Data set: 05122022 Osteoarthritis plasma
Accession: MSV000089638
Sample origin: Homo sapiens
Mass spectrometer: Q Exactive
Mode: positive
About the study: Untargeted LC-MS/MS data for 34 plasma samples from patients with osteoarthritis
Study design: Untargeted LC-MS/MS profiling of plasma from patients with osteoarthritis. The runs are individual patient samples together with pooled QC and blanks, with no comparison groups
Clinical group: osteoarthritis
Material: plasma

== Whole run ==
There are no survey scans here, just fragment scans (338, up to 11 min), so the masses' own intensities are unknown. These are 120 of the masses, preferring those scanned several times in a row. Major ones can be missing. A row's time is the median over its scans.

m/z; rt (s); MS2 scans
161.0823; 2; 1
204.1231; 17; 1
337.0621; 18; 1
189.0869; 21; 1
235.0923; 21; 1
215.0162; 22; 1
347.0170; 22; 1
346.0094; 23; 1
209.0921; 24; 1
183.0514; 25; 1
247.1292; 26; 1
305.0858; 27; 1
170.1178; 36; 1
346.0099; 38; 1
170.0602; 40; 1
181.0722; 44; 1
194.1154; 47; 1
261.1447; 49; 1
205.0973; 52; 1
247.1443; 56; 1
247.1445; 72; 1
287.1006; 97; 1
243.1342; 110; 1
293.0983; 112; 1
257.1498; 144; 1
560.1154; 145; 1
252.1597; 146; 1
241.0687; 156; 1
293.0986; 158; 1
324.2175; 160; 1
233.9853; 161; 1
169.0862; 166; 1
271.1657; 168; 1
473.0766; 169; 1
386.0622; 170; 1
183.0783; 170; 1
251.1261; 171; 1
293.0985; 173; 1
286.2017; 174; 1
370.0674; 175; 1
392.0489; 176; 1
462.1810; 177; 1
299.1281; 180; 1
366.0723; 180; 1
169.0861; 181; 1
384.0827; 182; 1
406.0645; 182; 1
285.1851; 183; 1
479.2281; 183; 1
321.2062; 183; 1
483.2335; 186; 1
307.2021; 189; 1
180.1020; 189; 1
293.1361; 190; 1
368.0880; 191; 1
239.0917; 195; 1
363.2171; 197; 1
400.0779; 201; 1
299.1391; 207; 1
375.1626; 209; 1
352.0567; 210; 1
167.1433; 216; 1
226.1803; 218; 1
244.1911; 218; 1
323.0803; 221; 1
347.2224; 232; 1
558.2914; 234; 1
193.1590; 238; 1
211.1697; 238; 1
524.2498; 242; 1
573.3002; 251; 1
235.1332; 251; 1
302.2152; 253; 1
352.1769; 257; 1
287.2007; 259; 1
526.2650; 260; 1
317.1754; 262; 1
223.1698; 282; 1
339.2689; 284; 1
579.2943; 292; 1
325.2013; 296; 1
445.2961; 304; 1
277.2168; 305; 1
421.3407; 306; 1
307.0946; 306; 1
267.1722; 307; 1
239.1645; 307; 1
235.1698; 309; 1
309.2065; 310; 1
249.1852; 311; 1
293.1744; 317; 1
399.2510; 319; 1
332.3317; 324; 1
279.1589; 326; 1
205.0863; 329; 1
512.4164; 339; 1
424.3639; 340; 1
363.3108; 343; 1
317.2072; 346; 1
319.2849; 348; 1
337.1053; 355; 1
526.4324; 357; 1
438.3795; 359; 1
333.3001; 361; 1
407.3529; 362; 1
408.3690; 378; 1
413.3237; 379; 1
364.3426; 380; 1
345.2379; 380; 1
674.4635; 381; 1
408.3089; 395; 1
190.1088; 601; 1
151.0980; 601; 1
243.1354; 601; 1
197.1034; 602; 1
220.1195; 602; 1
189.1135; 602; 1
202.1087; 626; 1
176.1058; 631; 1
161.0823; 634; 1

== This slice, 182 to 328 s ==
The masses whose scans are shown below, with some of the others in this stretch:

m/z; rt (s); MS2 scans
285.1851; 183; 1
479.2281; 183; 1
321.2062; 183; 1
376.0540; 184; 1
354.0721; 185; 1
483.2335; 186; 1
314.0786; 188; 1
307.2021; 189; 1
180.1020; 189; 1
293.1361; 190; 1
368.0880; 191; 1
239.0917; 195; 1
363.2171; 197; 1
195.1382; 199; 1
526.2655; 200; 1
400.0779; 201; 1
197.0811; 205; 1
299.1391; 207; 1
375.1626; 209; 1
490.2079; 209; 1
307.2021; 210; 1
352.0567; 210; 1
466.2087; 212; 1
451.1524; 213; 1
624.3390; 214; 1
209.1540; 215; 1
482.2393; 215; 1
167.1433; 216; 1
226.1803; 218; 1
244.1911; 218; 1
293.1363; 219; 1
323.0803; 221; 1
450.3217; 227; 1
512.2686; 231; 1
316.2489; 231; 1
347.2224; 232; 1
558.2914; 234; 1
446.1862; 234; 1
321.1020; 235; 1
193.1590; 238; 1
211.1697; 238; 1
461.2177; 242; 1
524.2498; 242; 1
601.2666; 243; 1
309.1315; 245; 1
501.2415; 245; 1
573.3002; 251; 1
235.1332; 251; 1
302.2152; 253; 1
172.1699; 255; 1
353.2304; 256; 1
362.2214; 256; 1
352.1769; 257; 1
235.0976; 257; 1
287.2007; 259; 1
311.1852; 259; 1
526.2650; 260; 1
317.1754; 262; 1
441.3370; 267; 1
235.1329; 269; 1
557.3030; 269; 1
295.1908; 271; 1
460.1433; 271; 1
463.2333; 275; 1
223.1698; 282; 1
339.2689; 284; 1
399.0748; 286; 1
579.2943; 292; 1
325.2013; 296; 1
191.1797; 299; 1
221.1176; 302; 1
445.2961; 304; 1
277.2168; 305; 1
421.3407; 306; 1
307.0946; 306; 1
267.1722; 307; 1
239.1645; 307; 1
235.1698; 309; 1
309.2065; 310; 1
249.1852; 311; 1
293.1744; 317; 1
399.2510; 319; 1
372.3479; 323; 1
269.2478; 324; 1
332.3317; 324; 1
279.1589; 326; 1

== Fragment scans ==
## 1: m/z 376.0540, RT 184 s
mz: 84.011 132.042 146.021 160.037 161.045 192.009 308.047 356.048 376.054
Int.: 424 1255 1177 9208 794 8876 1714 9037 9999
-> Likely 4'-O-Demethyl pantoprazole sulfide, COc1c(CSc2nc3ccc(OC(F)F)cc3[nH]2)[nH]ccc1=O (C15H13F2N3O3S, [M+Na]+). Estimated probability 0.76. Class: Benzimidazoles.
Chance of each structure for C15H13F2N3O3S [M+Na]+: 4'-O-Demethyl pantoprazole sulfide, COc1c(CSc2nc3ccc(OC(F)F)cc3[nH]2)[nH]ccc1=O 76%; COc1c[nH]c(CSc2nc3ccc(OC(F)F)cc3[nH]2)cc1=O (in silico) 3%; not listed 21%
Peak assignments: 132.042 C6H7NNaO+; 146.021 C6H5NNaO2+; 308.047 C14H11N3NaO2S+; 356.048 C15H12FN3NaO3S+; 376.054 C15H13F2N3NaO3S+ precursor

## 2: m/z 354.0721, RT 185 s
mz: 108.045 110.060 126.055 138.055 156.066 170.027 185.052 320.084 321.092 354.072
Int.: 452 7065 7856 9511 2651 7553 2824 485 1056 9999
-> Appears at about the same time as scan 1, and the two masses fit one molecule, C15H13F2N3O3S, as [M+Na]+ there and [M+H]+ here. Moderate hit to 4'-O-Demethyl pantoprazole sulfide, COc1c(CSc2nc3ccc(OC(F)F)cc3[nH]2)[nH]ccc1=O; C15H13F2N3O3S as [M+H]+. The formula is firmer than the structure.
Peak assignments: 108.045 C6H6NO+; 110.060 C6H8NO+; 126.055 C6H8NO2+; 138.055 C7H8NO2+; 170.027 C7H8NO2S+; 185.052 C8H7F2N2O+; 320.084 C15H12F2N3O3+; 321.092 C15H13F2N3O3+•; 354.072 C15H14F2N3O3S+ precursor

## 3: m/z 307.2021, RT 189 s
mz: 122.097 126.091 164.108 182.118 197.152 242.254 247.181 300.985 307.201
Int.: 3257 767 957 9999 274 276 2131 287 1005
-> Tentative composition C17H27N2O3+. Estimated probability 0.51.
Peak assignments: 122.097 C8H12N+; 126.091 C7H12NO+; 164.108 C10H14NO+; 182.118 C10H16NO2+; 247.181 C15H23N2O+; 307.201 C17H27N2O3+ precursor

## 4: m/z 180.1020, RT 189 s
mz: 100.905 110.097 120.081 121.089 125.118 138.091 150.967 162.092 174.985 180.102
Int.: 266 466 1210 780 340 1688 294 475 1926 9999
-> Tentative composition C10H14NO2+. The call may need more than this one scan. Estimated probability 0.76.
Peak assignments: 110.097 C7H12N+; 120.081 C8H10N+; 121.089 C8H11N+•; 138.091 C8H12NO+; 162.092 C10H12NO+; 180.102 C10H14NO2+ precursor

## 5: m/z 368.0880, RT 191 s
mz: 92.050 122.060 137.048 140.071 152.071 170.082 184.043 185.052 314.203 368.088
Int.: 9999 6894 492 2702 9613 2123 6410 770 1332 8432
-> [M+H]+, C16H15F2N3O3S, COc1ccnc(CSc2nc3cc(OC(F)F)ccc3[nH]2)c1OC, Pantoprazole sulfide [level 2] Isomers are not excluded.
Peak assignments: 92.050 C6H6N+; 122.060 C7H8NO+; 152.071 C8H10NO2+ (piece *Cc1nccc(OC)c1OC); 184.043 C8H10NO2S+ (piece *SCc1nccc(OC)c1OC); 368.088 C16H16F2N3O3S+ precursor

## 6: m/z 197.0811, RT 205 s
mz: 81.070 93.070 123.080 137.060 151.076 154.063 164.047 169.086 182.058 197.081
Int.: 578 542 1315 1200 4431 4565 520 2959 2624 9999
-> C10H13O4+; most likely C10H12O4 as [M+H]+. No structure assigned. Estimated probability 0.97.
Chance of each structure for C10H12O4 [M+H]+: 2,6-dimethoxy-3,5-dimethylcyclohexa-2,5-diene-1,4-dione, COC1=C(C)C(=O)C(C)=C(OC)C1=O 7%; Aurantiogliocladin, COC1=C(OC)C(=O)C(C)=C(C)C1=O 5%; 4,5-dimethoxy-3,6-dimethylcyclohexa-3,5-diene-1,2-dione, COC1=C(C)C(=O)C(=O)C(C)=C1OC 4%; not listed 84%
Peak assignments: 81.070 C6H9+; 93.070 C7H9+; 123.080 C8H11O+; 137.060 C8H9O2+; 151.076 C9H11O2+; 154.063 C8H10O3+•; 164.047 C9H8O3+•; 169.086 C9H13O3+; 182.058 C9H10O4+•; 197.081 C10H13O4+ precursor

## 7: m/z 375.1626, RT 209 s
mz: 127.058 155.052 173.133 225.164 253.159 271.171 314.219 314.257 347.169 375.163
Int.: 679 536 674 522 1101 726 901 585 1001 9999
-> Tentatively 9-mercapto-11,17-dioxoandrosta-3,5-dien-3-yl acetate, CC(=O)OC1=CC2=CCC3C4CCC(=O)C4(C)CC(=O)C3(S)C2(C)CC1 (C21H26O4S, [M+H]+). Estimated probability 0.57.
Peak assignments: 127.058 C7H11S+; 155.052 C8H11OS+; 173.133 C13H17+; 225.164 C17H21+; 253.159 C18H21O+; 347.169 C20H27O3S+; 375.163 C21H27O4S+ precursor

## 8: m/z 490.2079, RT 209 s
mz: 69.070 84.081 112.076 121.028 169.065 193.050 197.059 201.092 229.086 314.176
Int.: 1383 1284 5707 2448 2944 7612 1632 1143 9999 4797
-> C25H32NO9+; most likely C25H31NO9 as [M+H]+. No structure assigned. Estimated probability 0.85.
Chance of each structure for C25H31NO9 [M+H]+: COc1cc(C=CC=CC=CC(=O)N2CCCCC2)ccc1OC1OC(C(=O)O)C(O)C(O)C1O (in silico) 15%; not listed 85%
Peak assignments: 69.070 C5H9+; 84.081 C5H10N+; 112.076 C6H10NO+; 121.028 C7H5O2+; 169.065 C12H9O+; 193.050 C10H9O4+; 197.059 C13H9O2+; 201.092 C13H13O2+; 229.086 C14H13O3+; 314.176 C19H24NO3+

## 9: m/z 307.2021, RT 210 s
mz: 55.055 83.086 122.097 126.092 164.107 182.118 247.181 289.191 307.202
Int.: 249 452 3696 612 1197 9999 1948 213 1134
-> Tentative composition C17H27N2O3+. Estimated probability 0.51.
Peak assignments: 83.086 C6H11+; 122.097 C8H12N+; 126.092 C7H12NO+; 164.107 C10H14NO+; 182.118 C10H16NO2+; 247.181 C15H23N2O+; 307.202 C17H27N2O3+ precursor

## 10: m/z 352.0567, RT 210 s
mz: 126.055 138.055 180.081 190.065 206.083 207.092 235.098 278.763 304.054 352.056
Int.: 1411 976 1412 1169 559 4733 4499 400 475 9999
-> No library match. No formula scored well. Precursor loses CH4S to 304.054. Low-mass fragments fit 138.055 C7H8NO2+, 126.055 C6H8NO2+.

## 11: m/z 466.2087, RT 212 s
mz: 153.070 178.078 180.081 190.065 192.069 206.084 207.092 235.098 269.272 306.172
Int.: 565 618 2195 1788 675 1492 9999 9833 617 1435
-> C24H28N5O5+; most likely C24H27N5O5 as [M+H]+. No structure assigned. Estimated probability 0.96.
Chance of each structure for C24H27N5O5 [M+H]+: CC(C)C(C(=O)O)N(Cc1ccc(-c2ccccc2-c2nn[nH]n2)cc1)C(=O)CCCC(=O)O (in silico) 22%; not listed 78%
Peak assignments: 153.070 C12H9+; 180.081 C13H10N+; 190.065 C14H8N+; 206.084 C14H10N2+•; 207.092 C14H11N2+; 235.098 C14H11N4+; 306.172 C18H20N5+

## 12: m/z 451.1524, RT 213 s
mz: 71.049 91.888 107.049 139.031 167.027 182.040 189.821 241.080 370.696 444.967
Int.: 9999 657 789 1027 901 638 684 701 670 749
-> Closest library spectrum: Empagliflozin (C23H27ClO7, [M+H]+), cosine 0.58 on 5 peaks; too weak to name it. No formula scored well. Low-mass fragments fit 107.049 C7H7O+, 71.049 C4H7O+.

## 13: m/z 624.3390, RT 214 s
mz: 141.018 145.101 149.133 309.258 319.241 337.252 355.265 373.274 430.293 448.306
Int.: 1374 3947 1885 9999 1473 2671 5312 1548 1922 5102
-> C32H50NO11+; most likely C32H49NO11 as [M+H]+. No structure assigned. Estimated probability 0.93. Class: Steroids and steroid derivatives.
Peak assignments: 141.018 C6H5O4+; 145.101 C11H13+; 149.133 C11H17+; 309.258 C23H33+; 319.241 C24H31+; 373.274 C24H37O3+; 448.306 C26H42NO5+

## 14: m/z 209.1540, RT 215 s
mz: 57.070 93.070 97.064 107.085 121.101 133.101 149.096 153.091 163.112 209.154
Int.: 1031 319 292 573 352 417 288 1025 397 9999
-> C13H21O2+; most likely C13H20O2 as [M+H]+. No structure assigned. Estimated probability 0.88.
Chance of each structure for C13H20O2 [M+H]+: CC(=O)C=CC12OC1(C)CCCC2(C)C 23%; not listed 77%
Peak assignments: 57.070 C4H9+; 93.070 C7H9+; 97.064 C6H9O+; 107.085 C8H11+; 121.101 C9H13+; 133.101 C10H13+; 149.096 C10H13O+; 153.091 C9H13O2+; 163.112 C11H15O+; 209.154 C13H21O2+ precursor

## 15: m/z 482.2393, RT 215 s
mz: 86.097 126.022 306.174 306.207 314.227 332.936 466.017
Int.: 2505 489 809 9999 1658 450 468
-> Tentative composition C24H36NO9+. Another ion of the same compound would help confirm this. Estimated probability 0.88.
Peak assignments: 86.097 C5H12N+; 306.207 C18H28NO3+

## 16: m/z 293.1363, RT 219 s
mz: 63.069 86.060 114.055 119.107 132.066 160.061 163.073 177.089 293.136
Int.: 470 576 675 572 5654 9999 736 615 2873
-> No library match. No formula scored well. Low-mass fragments fit 160.061 C6H10NO4+, 132.066 C5H10NO3+, 119.107 C6H15O2+, 114.055 C5H8NO2+, 86.060 C4H8NO+.

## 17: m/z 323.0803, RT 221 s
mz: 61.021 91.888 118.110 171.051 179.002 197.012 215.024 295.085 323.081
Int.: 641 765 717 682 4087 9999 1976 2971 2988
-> Likely metal adduct ion. Estimated probability 0.71.

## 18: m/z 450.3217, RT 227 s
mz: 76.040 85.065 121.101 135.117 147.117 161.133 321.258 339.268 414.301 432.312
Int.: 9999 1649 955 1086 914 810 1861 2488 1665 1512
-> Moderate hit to Glycoursodeoxycholic acid, CC(CCC(=O)NCC(=O)O)C1CCC2C3C(O)CC4CC(O)CCC4(C)C3CCC12C; C26H43NO5 as [M+H]+. The formula is firmer than the structure. Alternative with the same formula: glycodeoxycholic acid (CC(CCC(=O)NCC(=O)O)C1CCC2C3CCC4CC(O)CCC4(C)C3CC(O)C12C).
Peak assignments: 76.040 C2H6NO2+; 85.065 C5H9O+; 121.101 C9H13+; 135.117 C10H15+; 147.117 C11H15+; 161.133 C12H17+; 321.258 C24H33+; 339.268 C24H35O+

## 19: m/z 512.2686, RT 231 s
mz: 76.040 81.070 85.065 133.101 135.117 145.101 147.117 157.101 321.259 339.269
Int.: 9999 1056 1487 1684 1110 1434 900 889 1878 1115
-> C26H42NO7S+; most likely C26H41NO7S as [M+H]+. No structure assigned. Estimated probability 0.71. Class: Steroids and steroid derivatives.
Chance of each structure: CC(CCC(=O)NCC(=O)O)C1CCC2C3CC=C4CC(OS(=O)(=O)O)CCC4(C)C3CCC12C as [M+H]+ 27%; CC(CCC(=O)NCC(=O)O)C1CCC2C3C(O)CC4CC(OS(=O)(=O)O)CCC4(C)C3CCC12C as [M+H-H2O]+ 5%; not listed 68%
Peak assignments: 76.040 C2H6NO2+; 81.070 C6H9+; 85.065 C5H9O+; 133.101 C10H13+; 135.117 C10H15+; 145.101 C11H13+; 147.117 C11H15+; 157.101 C12H13+; 321.259 C24H33+; 339.269 C24H35O+

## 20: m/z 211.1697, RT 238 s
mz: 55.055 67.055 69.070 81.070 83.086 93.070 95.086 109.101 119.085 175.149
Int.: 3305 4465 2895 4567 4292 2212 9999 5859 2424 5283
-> Probably FA 13:1;O, C13H24O3, as [M+H-H2O]+. Estimated probability 0.74.
Peak assignments: 55.055 C4H7+; 67.055 C5H7+; 69.070 C5H9+; 81.070 C6H9+; 83.086 C6H11+; 93.070 C7H9+; 95.086 C7H11+; 109.101 C8H13+; 175.149 C13H19+

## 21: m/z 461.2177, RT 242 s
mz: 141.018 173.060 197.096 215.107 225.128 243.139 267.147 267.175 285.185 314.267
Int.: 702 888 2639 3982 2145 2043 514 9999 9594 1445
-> C25H33O8+; most likely C25H32O8 as [M+H]+. No structure assigned. Estimated probability 0.87.
Peak assignments: 141.018 C6H5O4+; 173.060 C11H9O2+; 197.096 C14H13O+; 215.107 C14H15O2+; 225.128 C16H17O+; 243.139 C16H19O2+; 267.175 C19H23O+; 285.185 C19H25O2+

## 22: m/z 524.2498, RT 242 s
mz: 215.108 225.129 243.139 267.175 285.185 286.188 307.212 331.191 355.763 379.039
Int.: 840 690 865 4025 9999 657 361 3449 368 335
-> C26H38NO10+; most likely C26H34O10 as [M+NH4]+. No structure assigned. Estimated probability 0.87. Class: Prenol lipids.
Peak assignments: 215.108 C14H15O2+; 243.139 C16H19O2+; 267.175 C19H23O+; 285.185 C19H25O2+; 331.191 C20H27O4+

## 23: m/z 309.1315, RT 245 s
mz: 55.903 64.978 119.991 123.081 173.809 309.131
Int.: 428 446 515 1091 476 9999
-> Tentative composition C14H22NaO6+. A better scan would help confirm this.

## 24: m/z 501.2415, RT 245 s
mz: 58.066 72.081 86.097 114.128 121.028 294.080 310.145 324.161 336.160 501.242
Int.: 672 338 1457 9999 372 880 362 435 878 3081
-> Likely CCCCNCCCOc1ccc(C(=O)c2c(CCCC)oc3ccc(NS(C)(=O)=O)cc23)cc1 (C27H36N2O5S, [M+H]+). Estimated probability 0.73.
Chance of each structure for C27H36N2O5S [M+H]+: CCCCNCCCOc1ccc(C(=O)c2c(CCCC)oc3ccc(NS(C)(=O)=O)cc23)cc1 73%; not listed 27%
Peak assignments: 58.066 C3H8N+; 86.097 C5H12N+ (piece *CNCCCC); 114.128 C7H16N+ (piece *CCCNCCCC); 294.080 C14H16NO4S+ (piece *C(=O)c1c(CCCC)oc2ccc(NS(C)(=O)=O)cc12); 336.160 C21H22NO3+; 501.242 C27H37N2O5S+ precursor

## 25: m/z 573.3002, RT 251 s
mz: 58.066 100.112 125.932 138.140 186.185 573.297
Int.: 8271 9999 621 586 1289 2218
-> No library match. No formula scored well. Low-mass fragments fit 100.112 C6H14N+, 58.066 C3H8N+.

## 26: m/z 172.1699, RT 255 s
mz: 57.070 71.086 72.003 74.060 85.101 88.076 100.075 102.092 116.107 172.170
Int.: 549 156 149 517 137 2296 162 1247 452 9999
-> Likely Decanamide, CCCCCCCCCC(N)=O (C10H21NO, [M+H]+). Estimated probability 0.73.
Chance of each structure for C10H21NO [M+H]+: Decanamide, CCCCCCCCCC(N)=O 73%; not listed 27%
Peak assignments: 57.070 C4H9+ (piece *CCCC); 71.086 C5H11+ (piece *CCCCC); 74.060 C3H8NO+; 85.101 C6H13+ (piece *CCCCCC); 88.076 C4H10NO+ (piece *CCCC(N)=O); 100.075 C5H10NO+ (piece *CCCCC(N)=O); 102.092 C5H12NO+ (piece *CCCCC(N)=O); 116.107 C6H14NO+ (piece *CCCCCC(N)=O); 172.170 C10H22NO+ precursor

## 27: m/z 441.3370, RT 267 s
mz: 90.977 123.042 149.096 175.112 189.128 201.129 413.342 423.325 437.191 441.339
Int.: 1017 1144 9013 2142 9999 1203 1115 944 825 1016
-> Tentative composition C29H45O3+. The call may need more than this one scan. Estimated probability 0.76.
Peak assignments: 149.096 C10H13O+; 175.112 C12H15O+; 189.128 C13H17O+; 201.129 C14H17O+; 413.342 C28H45O2+; 423.325 C29H43O2+; 441.339 C29H45O3+ precursor

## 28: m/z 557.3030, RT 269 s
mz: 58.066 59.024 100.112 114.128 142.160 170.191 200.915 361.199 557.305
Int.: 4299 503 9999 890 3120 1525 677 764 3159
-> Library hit: Dronedarone; C31H44N2O5S; [M+H]+; CCCCc1oc2ccc(NS(C)(=O)=O)cc2c1C(=O)c1ccc(OCCCN(CCCC)CCCC)cc1.
Peak assignments: 58.066 C3H8N+; 100.112 C6H14N+; 114.128 C7H16N+; 142.160 C9H20N+ (piece *CN(CCCC)CCCC); 170.191 C11H24N+ (piece *CCCN(CCCC)CCCC); 557.305 C31H45N2O5S+ precursor

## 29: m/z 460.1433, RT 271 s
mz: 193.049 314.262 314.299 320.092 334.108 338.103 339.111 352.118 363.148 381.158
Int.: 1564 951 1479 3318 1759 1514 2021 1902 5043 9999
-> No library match. Candidate ion formulas, none certain: C23H26NO7S+, score 0.85. Top candidate: [M+H]+ of C23H25NO7S. If C23H26NO7S+: peaks explained: 352.118 C20H18NO5+, 338.103 C19H16NO5+, 334.108 C20H16NO4+, 320.092 C19H14NO4+, 193.049 C10H9O4+.

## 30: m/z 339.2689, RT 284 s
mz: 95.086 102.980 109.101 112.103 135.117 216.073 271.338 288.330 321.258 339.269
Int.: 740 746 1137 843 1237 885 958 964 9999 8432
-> Tentative composition C24H35O+. Estimated probability 0.84.
Chance of each structure for C24H34O [M+H]+: C=CC(=CC(=CCC)C(C)O)CC(C)CC1=CC2=CC=CCC2CC1 11%; C=C1CCC2(CCC3C4C=CC5=CC(C)CCC5(C)C4CCC32C)O1 8%; CC1(C)C=CC(C)(C)C=C2C(=C1)CCC1C2CCC2(C)C(=O)CCC12 7%; not listed 74%
Peak assignments: 95.086 C7H11+; 109.101 C8H13+; 135.117 C10H15+; 321.258 C24H33+; 339.269 C24H35O+ precursor

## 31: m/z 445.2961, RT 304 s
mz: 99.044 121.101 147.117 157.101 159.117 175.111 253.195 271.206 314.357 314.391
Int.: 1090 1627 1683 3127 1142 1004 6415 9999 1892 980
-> C27H41O5+; most likely C27H40O5 as [M+H]+. No structure assigned. Estimated probability 0.93.
Peak assignments: 99.044 C5H7O2+; 121.101 C9H13+; 147.117 C11H15+; 157.101 C12H13+; 159.117 C12H15+; 175.111 C12H15O+; 253.195 C19H25+; 271.206 C19H27O+

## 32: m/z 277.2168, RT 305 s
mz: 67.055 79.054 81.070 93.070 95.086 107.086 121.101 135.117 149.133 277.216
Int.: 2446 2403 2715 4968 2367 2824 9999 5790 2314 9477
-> The ion is C18H29O2+. Estimated probability 1.00.
Peak assignments: 67.055 C5H7+; 79.054 C6H7+; 81.070 C6H9+; 93.070 C7H9+; 95.086 C7H11+; 107.086 C8H11+; 121.101 C9H13+; 135.117 C10H15+; 149.133 C11H17+; 277.216 C18H29O2+ precursor

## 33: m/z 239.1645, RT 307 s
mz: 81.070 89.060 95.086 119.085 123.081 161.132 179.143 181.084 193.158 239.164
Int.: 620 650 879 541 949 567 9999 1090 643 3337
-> C14H23O3+; most likely C14H22O3 as [M+H]+. No structure assigned. Estimated probability 0.95.
Peak assignments: 81.070 C6H9+; 95.086 C7H11+; 119.085 C9H11+; 123.081 C8H11O+; 161.132 C12H17+; 179.143 C12H19O+; 193.158 C13H21O+; 239.164 C14H23O3+ precursor

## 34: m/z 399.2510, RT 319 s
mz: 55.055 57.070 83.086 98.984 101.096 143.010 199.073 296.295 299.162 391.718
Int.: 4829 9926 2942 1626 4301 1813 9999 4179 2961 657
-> The ion is C18H40O7P+. Estimated probability 1.00. Class: Organic phosphoric acids and derivatives.
Peak assignments: 55.055 C4H7+; 57.070 C4H9+; 83.086 C6H11+; 98.984 H4O4P+; 101.096 C6H13O+; 143.010 C2H8O5P+; 199.073 C6H16O5P+; 299.162 C12H28O6P+

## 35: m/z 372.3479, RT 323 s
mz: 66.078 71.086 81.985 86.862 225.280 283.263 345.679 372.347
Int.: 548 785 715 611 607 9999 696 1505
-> Tentative composition C22H46NO3+. Estimated probability 0.86.
Peak assignments: 71.086 C5H11+; 283.263 C18H35O2+; 372.347 C22H46NO3+ precursor

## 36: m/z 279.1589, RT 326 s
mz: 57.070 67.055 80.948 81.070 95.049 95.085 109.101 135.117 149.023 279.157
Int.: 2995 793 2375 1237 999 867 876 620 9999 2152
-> C16H23O4+; most likely C16H22O4 as [M+H]+. No structure assigned. Estimated probability 0.91. Class: Benzene and substituted derivatives.
Chance of each structure for C16H22O4 [M+H]+: Dibutyl phthalate, CCCCOC(=O)c1ccccc1C(=O)OCCCC 13%; Diisobutyl phthalate, CC(C)COC(=O)c1ccccc1C(=O)OCC(C)C 5%; O=C1CCC2(CC1)OOC1(O2)C2CC3CC(C2)CC1C3 4%; MEHP, CCCCC(CC)COC(=O)c1ccccc1C(=O)O 3%; not listed 75%
Peak assignments: 57.070 C4H9+; 67.055 C5H7+; 81.070 C6H9+; 95.049 C6H7O+; 95.085 C7H11+; 109.101 C8H13+; 135.117 C10H15+; 149.023 C8H5O3+; 279.157 C16H23O4+ precursor

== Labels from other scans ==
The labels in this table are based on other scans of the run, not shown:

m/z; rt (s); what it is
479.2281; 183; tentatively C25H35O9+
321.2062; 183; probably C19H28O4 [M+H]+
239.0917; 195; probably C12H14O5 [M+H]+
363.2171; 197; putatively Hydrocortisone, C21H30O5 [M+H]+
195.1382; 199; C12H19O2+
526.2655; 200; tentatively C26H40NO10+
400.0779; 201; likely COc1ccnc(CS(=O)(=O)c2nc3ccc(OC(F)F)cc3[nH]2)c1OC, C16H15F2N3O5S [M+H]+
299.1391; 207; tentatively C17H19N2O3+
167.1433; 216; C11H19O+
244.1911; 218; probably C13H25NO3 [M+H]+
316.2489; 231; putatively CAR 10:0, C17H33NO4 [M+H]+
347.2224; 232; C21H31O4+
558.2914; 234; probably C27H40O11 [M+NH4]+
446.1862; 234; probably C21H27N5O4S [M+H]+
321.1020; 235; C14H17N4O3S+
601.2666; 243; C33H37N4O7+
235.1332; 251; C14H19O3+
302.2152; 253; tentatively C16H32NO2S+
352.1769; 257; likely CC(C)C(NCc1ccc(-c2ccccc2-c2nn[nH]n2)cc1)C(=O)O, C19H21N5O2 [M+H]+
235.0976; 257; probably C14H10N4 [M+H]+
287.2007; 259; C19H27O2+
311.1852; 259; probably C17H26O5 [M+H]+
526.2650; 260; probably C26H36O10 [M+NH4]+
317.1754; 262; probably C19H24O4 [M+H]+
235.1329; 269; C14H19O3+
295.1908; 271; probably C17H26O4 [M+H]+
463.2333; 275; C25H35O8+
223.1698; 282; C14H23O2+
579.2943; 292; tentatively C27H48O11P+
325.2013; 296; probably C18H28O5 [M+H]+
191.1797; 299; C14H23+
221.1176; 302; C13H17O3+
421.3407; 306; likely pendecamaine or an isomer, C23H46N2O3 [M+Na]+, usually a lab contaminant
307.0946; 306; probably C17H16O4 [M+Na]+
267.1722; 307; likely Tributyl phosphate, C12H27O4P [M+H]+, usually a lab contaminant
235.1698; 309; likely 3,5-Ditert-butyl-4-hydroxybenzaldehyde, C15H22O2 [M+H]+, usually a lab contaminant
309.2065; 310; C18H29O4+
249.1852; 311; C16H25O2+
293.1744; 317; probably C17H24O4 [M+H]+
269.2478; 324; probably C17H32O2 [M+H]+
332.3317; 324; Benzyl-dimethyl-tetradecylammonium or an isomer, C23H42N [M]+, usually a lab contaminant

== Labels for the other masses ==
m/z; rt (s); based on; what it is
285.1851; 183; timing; probably [M+H-2H2O]+ of the molecule that gives 321.2062 (C19H28O4)
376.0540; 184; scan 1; likely 4'-O-Demethyl pantoprazole sulfide, C15H13F2N3O3S [M+Na]+
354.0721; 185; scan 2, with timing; probably [M+H]+ of the molecule that gives 376.0540 (likely 4'-O-Demethyl pantoprazole sulfide)
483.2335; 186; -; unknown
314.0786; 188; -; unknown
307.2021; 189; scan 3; tentatively C17H27N2O3+
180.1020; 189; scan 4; tentatively C10H14NO2+
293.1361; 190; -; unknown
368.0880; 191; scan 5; putatively Pantoprazole sulfide, C16H15F2N3O3S [M+H]+
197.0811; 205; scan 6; probably C10H12O4 [M+H]+
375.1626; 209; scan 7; tentatively 9-mercapto-11,17-dioxoandrosta-3,5-dien-3-yl acetate, C21H26O4S [M+H]+
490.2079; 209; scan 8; probably C25H31NO9 [M+H]+
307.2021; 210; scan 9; tentatively C17H27N2O3+
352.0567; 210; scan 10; unknown
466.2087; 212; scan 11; probably C24H27N5O5 [M+H]+
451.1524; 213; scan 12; unknown
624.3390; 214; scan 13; probably C32H49NO11 [M+H]+
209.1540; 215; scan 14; probably C13H20O2 [M+H]+
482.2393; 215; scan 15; tentatively C24H36NO9+
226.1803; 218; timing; probably [M+H-H2O]+ of the molecule that gives 244.1911 (C13H25NO3)
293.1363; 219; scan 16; unknown
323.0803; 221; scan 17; probably a metal adduct ion
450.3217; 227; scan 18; tentatively Glycoursodeoxycholic acid or an isomer, C26H43NO5 [M+H]+
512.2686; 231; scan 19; probably C26H41NO7S [M+H]+
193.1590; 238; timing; probably [M+H-2H2O]+ of the molecule that gives 211.1697 (likely FA 13:1;O)
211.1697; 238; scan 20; likely FA 13:1;O, C13H24O3 [M+H-H2O]+
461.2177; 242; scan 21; probably C25H32O8 [M+H]+
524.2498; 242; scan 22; probably C26H34O10 [M+NH4]+
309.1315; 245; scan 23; tentatively C14H22NaO6+
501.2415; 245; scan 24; likely CCCCNCCCOc1ccc(C(=O)c2c(CCCC)oc3ccc(NS(C)(=O)=O)cc23)cc1, C27H36N2O5S [M+H]+
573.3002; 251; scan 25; unknown
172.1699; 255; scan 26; likely Decanamide, C10H21NO [M+H]+
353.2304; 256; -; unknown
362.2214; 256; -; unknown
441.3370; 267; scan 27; tentatively C29H45O3+
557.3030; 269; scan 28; putatively Dronedarone, C31H44N2O5S [M+H]+
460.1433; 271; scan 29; unknown
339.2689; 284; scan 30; tentatively C24H35O+
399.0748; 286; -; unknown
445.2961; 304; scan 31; probably C27H40O5 [M+H]+
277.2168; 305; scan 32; C18H29O2+
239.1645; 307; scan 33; probably C14H22O3 [M+H]+
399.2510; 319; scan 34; C18H40O7P+
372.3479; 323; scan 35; tentatively C22H46NO3+
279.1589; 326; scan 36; probably C16H22O4 [M+H]+

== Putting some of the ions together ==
- At 183 s, 2 masses probably come from one molecule, C19H28O4: 321.2062 [M+H]+ and 285.1851 [M+H-2H2O]+.
- At 184 s, 2 masses probably come from one molecule, likely 4'-O-Demethyl pantoprazole sulfide (C15H13F2N3O3S): 376.0540 [M+Na]+ and 354.0721 [M+H]+.
- At 218 s, 2 masses probably come from one molecule, C13H25NO3: 244.1911 [M+H]+ and 226.1803 [M+H-H2O]+.
- At 238 s, 2 masses probably come from one molecule, likely FA 13:1;O (C13H24O3): 211.1697 [M+H-H2O]+ and 193.1590 [M+H-2H2O]+.